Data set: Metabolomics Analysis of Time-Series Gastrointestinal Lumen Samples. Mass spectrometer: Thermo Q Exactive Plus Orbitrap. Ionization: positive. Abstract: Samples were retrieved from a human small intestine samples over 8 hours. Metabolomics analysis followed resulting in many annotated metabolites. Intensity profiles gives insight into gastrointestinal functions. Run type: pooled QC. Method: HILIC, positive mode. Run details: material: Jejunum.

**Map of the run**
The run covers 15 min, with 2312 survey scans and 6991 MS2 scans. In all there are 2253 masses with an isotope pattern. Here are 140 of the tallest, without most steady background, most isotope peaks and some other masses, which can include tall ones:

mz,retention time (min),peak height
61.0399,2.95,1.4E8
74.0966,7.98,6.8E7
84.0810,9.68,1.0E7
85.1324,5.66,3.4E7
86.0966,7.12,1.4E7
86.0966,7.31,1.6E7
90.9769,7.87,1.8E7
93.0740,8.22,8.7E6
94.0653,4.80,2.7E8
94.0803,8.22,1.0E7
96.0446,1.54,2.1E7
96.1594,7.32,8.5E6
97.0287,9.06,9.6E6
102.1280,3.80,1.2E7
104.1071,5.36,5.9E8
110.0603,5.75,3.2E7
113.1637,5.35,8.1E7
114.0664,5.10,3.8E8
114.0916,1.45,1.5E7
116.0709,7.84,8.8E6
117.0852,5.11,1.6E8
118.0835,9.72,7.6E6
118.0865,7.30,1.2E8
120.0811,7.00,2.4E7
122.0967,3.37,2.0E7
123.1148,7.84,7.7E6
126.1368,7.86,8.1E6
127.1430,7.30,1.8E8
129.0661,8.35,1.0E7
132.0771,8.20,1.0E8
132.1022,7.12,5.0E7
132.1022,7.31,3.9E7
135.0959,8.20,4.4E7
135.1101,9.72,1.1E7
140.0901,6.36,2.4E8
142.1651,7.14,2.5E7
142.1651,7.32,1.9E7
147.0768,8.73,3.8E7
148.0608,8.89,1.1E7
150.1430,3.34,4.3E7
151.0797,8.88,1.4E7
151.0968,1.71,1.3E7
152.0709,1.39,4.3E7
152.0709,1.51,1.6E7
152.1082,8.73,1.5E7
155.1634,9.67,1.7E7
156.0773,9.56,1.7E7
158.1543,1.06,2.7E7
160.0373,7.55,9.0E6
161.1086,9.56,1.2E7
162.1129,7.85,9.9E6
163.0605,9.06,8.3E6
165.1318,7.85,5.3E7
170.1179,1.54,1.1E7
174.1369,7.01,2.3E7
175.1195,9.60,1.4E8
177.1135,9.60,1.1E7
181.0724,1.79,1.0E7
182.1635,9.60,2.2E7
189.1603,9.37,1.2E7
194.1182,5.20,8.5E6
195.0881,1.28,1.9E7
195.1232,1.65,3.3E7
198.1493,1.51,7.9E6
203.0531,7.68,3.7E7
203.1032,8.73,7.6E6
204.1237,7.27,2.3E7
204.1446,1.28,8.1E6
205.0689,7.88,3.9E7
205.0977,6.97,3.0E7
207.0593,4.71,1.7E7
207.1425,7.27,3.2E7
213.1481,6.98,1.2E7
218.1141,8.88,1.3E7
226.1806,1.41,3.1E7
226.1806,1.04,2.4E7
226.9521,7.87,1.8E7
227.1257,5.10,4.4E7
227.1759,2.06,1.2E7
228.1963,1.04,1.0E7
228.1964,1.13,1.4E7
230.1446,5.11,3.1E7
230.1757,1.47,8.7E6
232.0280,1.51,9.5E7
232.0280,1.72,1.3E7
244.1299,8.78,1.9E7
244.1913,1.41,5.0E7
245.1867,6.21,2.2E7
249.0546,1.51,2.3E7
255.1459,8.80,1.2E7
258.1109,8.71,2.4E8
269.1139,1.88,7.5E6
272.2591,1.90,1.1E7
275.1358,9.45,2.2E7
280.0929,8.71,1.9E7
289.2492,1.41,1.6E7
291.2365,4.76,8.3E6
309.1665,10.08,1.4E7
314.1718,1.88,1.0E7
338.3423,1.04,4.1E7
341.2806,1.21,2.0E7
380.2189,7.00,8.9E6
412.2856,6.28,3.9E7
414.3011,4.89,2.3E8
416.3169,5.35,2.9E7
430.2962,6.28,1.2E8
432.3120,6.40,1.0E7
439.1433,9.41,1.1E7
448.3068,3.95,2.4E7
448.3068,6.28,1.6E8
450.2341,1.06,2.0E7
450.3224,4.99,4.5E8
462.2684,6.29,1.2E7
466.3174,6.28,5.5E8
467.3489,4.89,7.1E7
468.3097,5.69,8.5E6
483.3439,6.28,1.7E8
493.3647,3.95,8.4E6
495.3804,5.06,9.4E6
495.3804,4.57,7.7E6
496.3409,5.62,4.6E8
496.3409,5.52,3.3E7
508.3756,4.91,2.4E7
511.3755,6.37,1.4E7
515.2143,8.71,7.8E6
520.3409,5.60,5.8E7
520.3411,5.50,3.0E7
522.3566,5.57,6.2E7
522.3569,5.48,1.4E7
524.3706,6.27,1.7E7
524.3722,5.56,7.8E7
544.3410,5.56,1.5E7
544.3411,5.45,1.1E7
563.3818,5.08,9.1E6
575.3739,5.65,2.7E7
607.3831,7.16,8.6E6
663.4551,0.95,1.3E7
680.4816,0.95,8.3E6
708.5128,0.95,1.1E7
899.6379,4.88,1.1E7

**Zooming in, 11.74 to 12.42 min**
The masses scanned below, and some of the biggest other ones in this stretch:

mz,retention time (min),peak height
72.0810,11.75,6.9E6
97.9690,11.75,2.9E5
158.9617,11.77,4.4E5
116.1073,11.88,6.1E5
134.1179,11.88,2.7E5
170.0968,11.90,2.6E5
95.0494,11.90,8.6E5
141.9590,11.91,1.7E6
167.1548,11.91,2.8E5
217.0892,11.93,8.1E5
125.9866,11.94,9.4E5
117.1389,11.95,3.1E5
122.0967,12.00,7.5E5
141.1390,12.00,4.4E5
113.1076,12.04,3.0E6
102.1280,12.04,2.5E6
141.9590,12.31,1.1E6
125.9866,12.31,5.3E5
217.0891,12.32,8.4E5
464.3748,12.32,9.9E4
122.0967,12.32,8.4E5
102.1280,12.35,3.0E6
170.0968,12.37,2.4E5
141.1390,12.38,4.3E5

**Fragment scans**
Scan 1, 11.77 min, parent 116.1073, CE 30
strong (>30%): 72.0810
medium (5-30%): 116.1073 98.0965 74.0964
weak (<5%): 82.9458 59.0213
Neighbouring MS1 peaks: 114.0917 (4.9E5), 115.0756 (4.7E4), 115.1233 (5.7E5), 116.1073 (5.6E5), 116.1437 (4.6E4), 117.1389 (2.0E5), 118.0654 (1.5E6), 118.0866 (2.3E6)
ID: The ion is C6H14NO+.
Peak assignments:
- 72.0810: C4H10N+ (loss of C2H4O)
- 74.0964: C4H12N+ (loss of C2H2O)
- 98.0965: C6H12N+ (loss of H2O)
- 116.1073: C6H14NO+ (precursor)

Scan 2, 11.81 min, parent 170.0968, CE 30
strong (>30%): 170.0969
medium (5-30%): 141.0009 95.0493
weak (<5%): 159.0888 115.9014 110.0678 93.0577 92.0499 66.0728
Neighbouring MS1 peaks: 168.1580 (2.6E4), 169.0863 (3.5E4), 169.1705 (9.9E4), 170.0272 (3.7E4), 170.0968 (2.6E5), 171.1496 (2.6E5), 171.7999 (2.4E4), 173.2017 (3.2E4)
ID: Best ion formula, uncertain: C12H12N+. A better scan would help confirm this.

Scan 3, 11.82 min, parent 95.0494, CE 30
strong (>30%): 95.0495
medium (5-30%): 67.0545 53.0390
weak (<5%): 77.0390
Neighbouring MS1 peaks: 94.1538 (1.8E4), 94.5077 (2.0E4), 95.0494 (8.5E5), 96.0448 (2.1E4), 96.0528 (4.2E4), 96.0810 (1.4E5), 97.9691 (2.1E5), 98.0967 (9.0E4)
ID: Ion C6H7O+, likely [M+H]+ of C6H6O; structure open.
Possible structures for C6H6O [M+H]+ (probability):
- Phenol, Oc1ccccc1 0.43
- not listed 0.57
Peak assignments:
- 53.0390: C4H5+ (loss of C2H2O)
- 67.0545: C5H7+ (loss of CO)
- 77.0390: C6H5+ (loss of H2O)
- 95.0495: C6H7O+ (precursor)

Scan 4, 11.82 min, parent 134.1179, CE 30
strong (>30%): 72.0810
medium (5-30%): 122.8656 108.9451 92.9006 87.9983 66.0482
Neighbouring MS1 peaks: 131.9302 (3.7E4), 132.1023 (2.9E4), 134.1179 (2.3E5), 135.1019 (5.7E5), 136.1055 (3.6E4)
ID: Ion C6H16NO2+, likely [M+H]+ of C6H15NO2; structure open.
Peak assignments:
- 72.0810: C4H10N+ (loss of C2H6O2)

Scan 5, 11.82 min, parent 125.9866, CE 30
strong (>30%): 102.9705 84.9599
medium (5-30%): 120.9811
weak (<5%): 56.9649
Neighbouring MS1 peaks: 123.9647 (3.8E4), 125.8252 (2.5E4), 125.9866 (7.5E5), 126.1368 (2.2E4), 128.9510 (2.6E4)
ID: Probably not a sample metabolite as such: calcium adduct ion, CaC3H4NO2+.

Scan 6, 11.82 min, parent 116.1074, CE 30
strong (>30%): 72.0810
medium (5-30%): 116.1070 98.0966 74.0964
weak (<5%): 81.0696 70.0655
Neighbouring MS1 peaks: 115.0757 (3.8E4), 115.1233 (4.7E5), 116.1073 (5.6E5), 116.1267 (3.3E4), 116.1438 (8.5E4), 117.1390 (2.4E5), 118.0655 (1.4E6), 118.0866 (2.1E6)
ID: The ion is C6H14NO+.
Peak assignments:
- 72.0810: C4H10N+ (loss of C2H4O)
- 74.0964: C4H12N+ (loss of C2H2O)
- 98.0966: C6H12N+ (loss of H2O)
- 116.1070: C6H14NO+ (precursor)

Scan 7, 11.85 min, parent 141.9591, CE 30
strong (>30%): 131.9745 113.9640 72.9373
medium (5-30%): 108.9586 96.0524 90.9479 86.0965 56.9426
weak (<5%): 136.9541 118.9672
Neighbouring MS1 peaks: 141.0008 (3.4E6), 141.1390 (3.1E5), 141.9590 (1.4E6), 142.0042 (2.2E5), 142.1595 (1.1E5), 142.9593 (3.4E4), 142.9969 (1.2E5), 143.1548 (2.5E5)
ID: Reads as inorganic or metal-containing ion.

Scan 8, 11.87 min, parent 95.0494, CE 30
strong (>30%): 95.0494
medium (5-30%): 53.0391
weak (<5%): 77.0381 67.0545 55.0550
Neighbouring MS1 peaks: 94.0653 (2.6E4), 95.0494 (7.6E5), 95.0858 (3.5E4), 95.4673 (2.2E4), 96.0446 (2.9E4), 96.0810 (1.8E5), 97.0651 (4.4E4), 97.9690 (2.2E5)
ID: Ion C6H7O+, likely [M+H]+ of C6H6O; structure open.
Possible structures for C6H6O [M+H]+ (probability):
- Phenol, Oc1ccccc1 0.42
- not listed 0.58
Peak assignments:
- 53.0391: C4H5+ (loss of C2H2O)
- 67.0545: C5H7+ (loss of CO)
- 77.0381: C6H5+ (loss of H2O)
- 95.0494: C6H7O+ (precursor)

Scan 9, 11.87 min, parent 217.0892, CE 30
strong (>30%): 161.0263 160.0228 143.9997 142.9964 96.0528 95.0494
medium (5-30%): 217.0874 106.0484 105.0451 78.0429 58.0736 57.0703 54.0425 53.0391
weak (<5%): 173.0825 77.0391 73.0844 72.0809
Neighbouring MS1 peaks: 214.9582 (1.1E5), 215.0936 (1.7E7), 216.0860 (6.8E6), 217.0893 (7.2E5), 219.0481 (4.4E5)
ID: Probably not a sample metabolite as such: magnesium adduct ion, MgC4H16N3O4Na+.

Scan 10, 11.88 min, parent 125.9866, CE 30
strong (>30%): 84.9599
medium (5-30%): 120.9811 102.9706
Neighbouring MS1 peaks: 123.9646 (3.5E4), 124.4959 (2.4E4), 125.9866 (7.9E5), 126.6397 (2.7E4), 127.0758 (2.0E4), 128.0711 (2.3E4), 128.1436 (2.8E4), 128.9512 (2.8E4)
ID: Probably not a sample metabolite as such: calcium adduct ion, CaC3H4NO2+.

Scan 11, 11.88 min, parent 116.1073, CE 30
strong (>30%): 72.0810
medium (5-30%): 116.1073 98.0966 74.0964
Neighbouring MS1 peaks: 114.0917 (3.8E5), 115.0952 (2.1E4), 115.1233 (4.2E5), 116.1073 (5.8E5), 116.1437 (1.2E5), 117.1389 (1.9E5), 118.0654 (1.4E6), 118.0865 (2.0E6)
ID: The ion is C6H14NO+.
Peak assignments:
- 72.0810: C4H10N+ (loss of C2H4O)
- 74.0964: C4H12N+ (loss of C2H2O)
- 98.0966: C6H12N+ (loss of H2O)
- 116.1073: C6H14NO+ (precursor)

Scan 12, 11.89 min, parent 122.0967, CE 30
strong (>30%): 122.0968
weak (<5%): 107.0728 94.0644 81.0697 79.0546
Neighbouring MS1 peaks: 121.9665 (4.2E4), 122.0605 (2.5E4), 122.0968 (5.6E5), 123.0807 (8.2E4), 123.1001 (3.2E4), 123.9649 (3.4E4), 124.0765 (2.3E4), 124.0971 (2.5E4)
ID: The ion is C8H12N+.
Peak assignments:
- 79.0546: C6H7+ (loss of C2H5N)
- 81.0697: C6H9+ (loss of C2H3N)
- 94.0644: C6H8N+ (loss of C2H4)
- 107.0728: C7H9N+•
- 122.0968: C8H12N+ (precursor)

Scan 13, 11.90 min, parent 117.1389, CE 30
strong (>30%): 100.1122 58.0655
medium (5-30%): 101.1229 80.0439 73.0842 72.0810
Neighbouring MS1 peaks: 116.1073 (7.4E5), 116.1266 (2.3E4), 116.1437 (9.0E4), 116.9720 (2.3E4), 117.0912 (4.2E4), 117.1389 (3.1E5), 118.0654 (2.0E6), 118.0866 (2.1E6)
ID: Ion C6H17N2+, likely [M+H]+ of C6H16N2; structure open. Likely class: Organonitrogen compounds.
Peak assignments:
- 58.0655: C3H8N+ (loss of C3H9N)
- 72.0810: C4H10N+ (loss of C2H7N)
- 100.1122: C6H14N+ (loss of NH3)

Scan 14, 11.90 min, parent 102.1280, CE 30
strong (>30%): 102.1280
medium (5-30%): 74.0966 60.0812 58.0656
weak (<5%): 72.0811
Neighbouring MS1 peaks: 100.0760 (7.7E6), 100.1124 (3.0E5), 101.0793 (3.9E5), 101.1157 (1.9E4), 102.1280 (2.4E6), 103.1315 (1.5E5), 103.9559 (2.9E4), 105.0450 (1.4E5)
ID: Ion C6H16N+, likely [M+H]+ of C6H15N; structure open. Likely class: Organonitrogen compounds.
Possible structures for C6H15N [M+H]+ (probability):
- Dipropylamine, CCCNCCC 0.39
- Triethylamine, CCN(CC)CC 0.07
- not listed 0.54
Peak assignments:
- 58.0656: C3H8N+ (loss of C3H8)
- 60.0812: C3H10N+ (loss of C3H6)
- 72.0811: C4H10N+ (loss of C2H6)
- 74.0966: C4H12N+ (loss of C2H4)
- 102.1280: C6H16N+ (precursor)

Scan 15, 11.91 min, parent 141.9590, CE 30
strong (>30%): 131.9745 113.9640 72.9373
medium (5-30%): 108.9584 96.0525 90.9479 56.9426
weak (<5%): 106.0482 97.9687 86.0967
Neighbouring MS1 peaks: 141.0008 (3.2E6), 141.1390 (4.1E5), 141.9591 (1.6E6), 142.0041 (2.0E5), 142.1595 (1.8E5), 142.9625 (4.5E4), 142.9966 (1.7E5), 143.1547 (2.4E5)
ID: Reads as inorganic or metal-containing ion.

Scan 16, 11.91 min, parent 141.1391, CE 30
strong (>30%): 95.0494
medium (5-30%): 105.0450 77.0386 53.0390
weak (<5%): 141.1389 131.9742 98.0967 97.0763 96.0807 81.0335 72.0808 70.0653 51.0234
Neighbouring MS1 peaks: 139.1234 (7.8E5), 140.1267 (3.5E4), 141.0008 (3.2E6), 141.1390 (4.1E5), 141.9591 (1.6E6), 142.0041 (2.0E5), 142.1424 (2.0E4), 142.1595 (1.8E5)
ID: Ion C8H17N2+, likely [M+H]+ of C8H16N2; structure open. Much of the strong signal is not assigned to this ion. The spectrum may be mixed.

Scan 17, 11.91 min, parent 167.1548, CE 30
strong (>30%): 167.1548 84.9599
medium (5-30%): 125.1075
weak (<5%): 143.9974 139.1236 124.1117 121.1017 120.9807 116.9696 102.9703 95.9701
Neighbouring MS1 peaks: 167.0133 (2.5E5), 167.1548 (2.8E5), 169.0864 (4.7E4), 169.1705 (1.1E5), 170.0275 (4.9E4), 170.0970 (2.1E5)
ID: The ion is C10H19N2+. A better scan would help confirm this.

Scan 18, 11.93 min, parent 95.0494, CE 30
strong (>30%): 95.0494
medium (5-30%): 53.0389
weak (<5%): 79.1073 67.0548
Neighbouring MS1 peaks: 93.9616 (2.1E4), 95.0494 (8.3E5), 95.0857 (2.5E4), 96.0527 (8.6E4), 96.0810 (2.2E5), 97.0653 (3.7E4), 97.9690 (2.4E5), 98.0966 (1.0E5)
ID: The ion is C6H7O+.
Possible structures (probability):
- 2-methyltricyclo[1.1.0.02,4]butane-1-carbaldehyde, CC12C3C1C32C=O as [M+H]+ 0.14
- 2-ethynylbut-3-enal, C#CC(C=C)C=O as [M+H]+ 0.06
- 5-Methylfurfuryl alcohol, Cc1ccc(CO)o1 as [M+H-H2O]+ 0.05
- not listed 0.75
Peak assignments:
- 53.0389: C4H5+ (loss of C2H2O)
- 67.0548: C5H7+ (loss of CO)
- 95.0494: C6H7O+ (precursor)

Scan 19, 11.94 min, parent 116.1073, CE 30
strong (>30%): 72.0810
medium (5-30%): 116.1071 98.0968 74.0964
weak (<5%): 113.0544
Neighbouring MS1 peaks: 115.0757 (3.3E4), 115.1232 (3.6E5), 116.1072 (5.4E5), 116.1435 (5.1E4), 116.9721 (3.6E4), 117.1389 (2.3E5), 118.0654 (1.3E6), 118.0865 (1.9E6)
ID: The ion is C6H14NO+.
Peak assignments:
- 72.0810: C4H10N+ (loss of C2H4O)
- 74.0964: C4H12N+ (loss of C2H2O)
- 98.0968: C6H12N+ (loss of H2O)
- 116.1071: C6H14NO+ (precursor)

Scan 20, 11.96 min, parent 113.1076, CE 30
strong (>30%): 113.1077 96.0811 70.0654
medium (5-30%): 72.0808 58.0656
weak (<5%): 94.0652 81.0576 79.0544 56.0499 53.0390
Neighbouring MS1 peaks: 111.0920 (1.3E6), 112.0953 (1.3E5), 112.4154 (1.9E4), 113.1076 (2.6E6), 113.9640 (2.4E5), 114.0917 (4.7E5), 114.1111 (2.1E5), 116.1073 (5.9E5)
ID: The ion is C6H13N2+.
Peak assignments:
- 56.0499: C3H6N+ (loss of C3H7N)
- 58.0656: C3H8N+ (loss of C3H5N)
- 70.0654: C4H8N+ (loss of C2H5N)
- 72.0808: C4H10N+ (loss of C2H3N)
- 96.0811: C6H10N+ (loss of NH3)
- 113.1077: C6H13N2+ (precursor)

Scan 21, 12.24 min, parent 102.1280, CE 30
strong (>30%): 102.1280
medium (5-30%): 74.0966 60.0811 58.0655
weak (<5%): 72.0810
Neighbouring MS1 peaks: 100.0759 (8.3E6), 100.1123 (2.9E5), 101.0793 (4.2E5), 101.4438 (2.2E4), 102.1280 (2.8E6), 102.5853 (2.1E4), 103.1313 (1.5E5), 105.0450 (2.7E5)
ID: Tentatively Triethylamine, CCN(CC)CC (C6H15N, [M+H]+). Likely class: Organonitrogen compounds.
Possible structures for C6H15N [M+H]+ (probability):
- Triethylamine, CCN(CC)CC 0.59
- not listed 0.41
Peak assignments:
- 58.0655: C3H8N+ (loss of C3H8)
- 60.0811: C3H10N+ (loss of C3H6)
- 72.0810: C4H10N+ (loss of C2H6)
- 74.0966: C4H12N+ (loss of C2H4)
- 102.1280: C6H16N+ (precursor)

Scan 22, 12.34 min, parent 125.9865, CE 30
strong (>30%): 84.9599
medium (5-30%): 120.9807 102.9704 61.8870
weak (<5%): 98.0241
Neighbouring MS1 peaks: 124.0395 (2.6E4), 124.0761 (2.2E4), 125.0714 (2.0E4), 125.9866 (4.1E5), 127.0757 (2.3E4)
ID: Probably not a sample metabolite as such: calcium adduct ion, CaC3H4NO2+.

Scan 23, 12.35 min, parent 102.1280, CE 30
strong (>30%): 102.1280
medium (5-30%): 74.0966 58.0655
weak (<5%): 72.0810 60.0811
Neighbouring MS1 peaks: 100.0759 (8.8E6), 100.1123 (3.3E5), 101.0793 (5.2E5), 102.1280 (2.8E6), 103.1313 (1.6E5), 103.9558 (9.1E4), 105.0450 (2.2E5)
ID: Tentatively Triethylamine, CCN(CC)CC (C6H15N, [M+H]+). Likely class: Organonitrogen compounds.
Possible structures for C6H15N [M+H]+ (probability):
- Triethylamine, CCN(CC)CC 0.60
- not listed 0.40
Peak assignments:
- 58.0655: C3H8N+ (loss of C3H8)
- 60.0811: C3H10N+ (loss of C3H6)
- 72.0810: C4H10N+ (loss of C2H6)
- 74.0966: C4H12N+ (loss of C2H4)
- 102.1280: C6H16N+ (precursor)

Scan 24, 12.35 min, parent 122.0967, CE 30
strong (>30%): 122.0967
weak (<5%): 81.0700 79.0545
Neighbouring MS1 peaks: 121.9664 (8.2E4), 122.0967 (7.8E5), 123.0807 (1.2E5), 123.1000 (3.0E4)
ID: The ion is C8H12N+. A better scan would help confirm this.
Peak assignments:
- 79.0545: C6H7+ (loss of C2H5N)
- 81.0700: C6H9+ (loss of C2H3N)
- 122.0967: C8H12N+ (precursor)

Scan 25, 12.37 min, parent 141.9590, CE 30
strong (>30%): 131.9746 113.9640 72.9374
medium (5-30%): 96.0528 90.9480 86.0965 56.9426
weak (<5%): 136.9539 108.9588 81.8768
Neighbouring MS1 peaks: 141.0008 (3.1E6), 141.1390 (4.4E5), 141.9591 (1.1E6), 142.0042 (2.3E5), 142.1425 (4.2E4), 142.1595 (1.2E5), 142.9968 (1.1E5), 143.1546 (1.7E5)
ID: Reads as inorganic or metal-containing ion.

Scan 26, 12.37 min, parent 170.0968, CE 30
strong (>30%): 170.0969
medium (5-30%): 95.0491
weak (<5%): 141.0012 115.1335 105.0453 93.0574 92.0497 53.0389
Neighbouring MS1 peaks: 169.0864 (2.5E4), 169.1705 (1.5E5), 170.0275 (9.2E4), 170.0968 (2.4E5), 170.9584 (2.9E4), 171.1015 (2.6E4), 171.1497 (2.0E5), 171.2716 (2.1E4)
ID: The ion is C12H12N+.

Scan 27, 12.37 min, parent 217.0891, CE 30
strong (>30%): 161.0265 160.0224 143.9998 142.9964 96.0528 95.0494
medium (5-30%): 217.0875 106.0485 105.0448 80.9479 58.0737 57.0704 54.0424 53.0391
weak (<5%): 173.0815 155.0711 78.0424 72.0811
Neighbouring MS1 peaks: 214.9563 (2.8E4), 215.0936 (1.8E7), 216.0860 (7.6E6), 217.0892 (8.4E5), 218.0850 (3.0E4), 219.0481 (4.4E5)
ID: Probably not a sample metabolite as such: magnesium adduct ion, MgC4H16N3O4Na+.

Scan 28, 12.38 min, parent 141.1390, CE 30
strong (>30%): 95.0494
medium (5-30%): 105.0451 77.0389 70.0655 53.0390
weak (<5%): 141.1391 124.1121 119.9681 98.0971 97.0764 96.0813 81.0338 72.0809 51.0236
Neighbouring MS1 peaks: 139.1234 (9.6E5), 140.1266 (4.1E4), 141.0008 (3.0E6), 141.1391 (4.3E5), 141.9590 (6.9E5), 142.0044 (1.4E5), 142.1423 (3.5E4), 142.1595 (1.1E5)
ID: Ion C8H17N2+, likely [M+H]+ of C8H16N2; structure open. Much of the strong signal is not assigned to this ion. The spectrum may be mixed.

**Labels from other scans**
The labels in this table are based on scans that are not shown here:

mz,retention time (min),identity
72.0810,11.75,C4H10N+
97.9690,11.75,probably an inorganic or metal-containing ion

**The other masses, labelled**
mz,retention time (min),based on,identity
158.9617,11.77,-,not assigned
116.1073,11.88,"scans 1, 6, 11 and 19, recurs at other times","C6H14NO+ (perhaps background, or a peak's tail)"
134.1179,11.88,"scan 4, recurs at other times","probably C6H15NO2 [M+H]+ (perhaps background, or a peak's tail)"
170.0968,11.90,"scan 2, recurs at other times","tentatively C12H12N+ (perhaps background, or a peak's tail)"
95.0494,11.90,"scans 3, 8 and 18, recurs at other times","probably C6H6O [M+H]+ (perhaps background, or a peak's tail)"
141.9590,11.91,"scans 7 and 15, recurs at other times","probably an inorganic or metal-containing ion (perhaps background, or a peak's tail)"
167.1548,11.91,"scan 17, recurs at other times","probably C10H19N2+ (perhaps background, or a peak's tail)"
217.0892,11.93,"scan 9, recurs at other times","probably a magnesium adduct ion (perhaps background, or a peak's tail)"
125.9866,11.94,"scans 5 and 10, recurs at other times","probably a calcium adduct ion (perhaps background, or a peak's tail)"
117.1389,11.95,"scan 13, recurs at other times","probably C6H16N2 [M+H]+ (perhaps background, or a peak's tail)"
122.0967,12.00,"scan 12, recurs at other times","C8H12N+ (perhaps background, or a peak's tail)"
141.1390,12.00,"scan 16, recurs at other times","probably C8H16N2 [M+H]+ (the spectrum may be mixed) (perhaps background, or a peak's tail)"
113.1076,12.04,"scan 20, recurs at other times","C6H13N2+ (perhaps background, or a peak's tail)"
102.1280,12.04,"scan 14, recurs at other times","probably C6H15N [M+H]+ (perhaps background, or a peak's tail)"
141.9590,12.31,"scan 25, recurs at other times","probably an inorganic or metal-containing ion (perhaps background, or a peak's tail)"
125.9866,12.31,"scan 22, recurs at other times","probably a calcium adduct ion (perhaps background, or a peak's tail)"
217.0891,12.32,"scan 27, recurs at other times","probably a magnesium adduct ion (perhaps background, or a peak's tail)"
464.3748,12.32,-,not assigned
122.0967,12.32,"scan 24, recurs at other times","probably C8H12N+ (perhaps background, or a peak's tail)"
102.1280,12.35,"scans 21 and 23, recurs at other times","tentatively Triethylamine, C6H15N [M+H]+, usually a lab contaminant (perhaps background, or a peak's tail)"
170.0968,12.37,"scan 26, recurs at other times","probably C12H12N+ (perhaps background, or a peak's tail)"
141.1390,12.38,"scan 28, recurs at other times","probably C8H16N2 [M+H]+ (the spectrum may be mixed) (perhaps background, or a peak's tail)"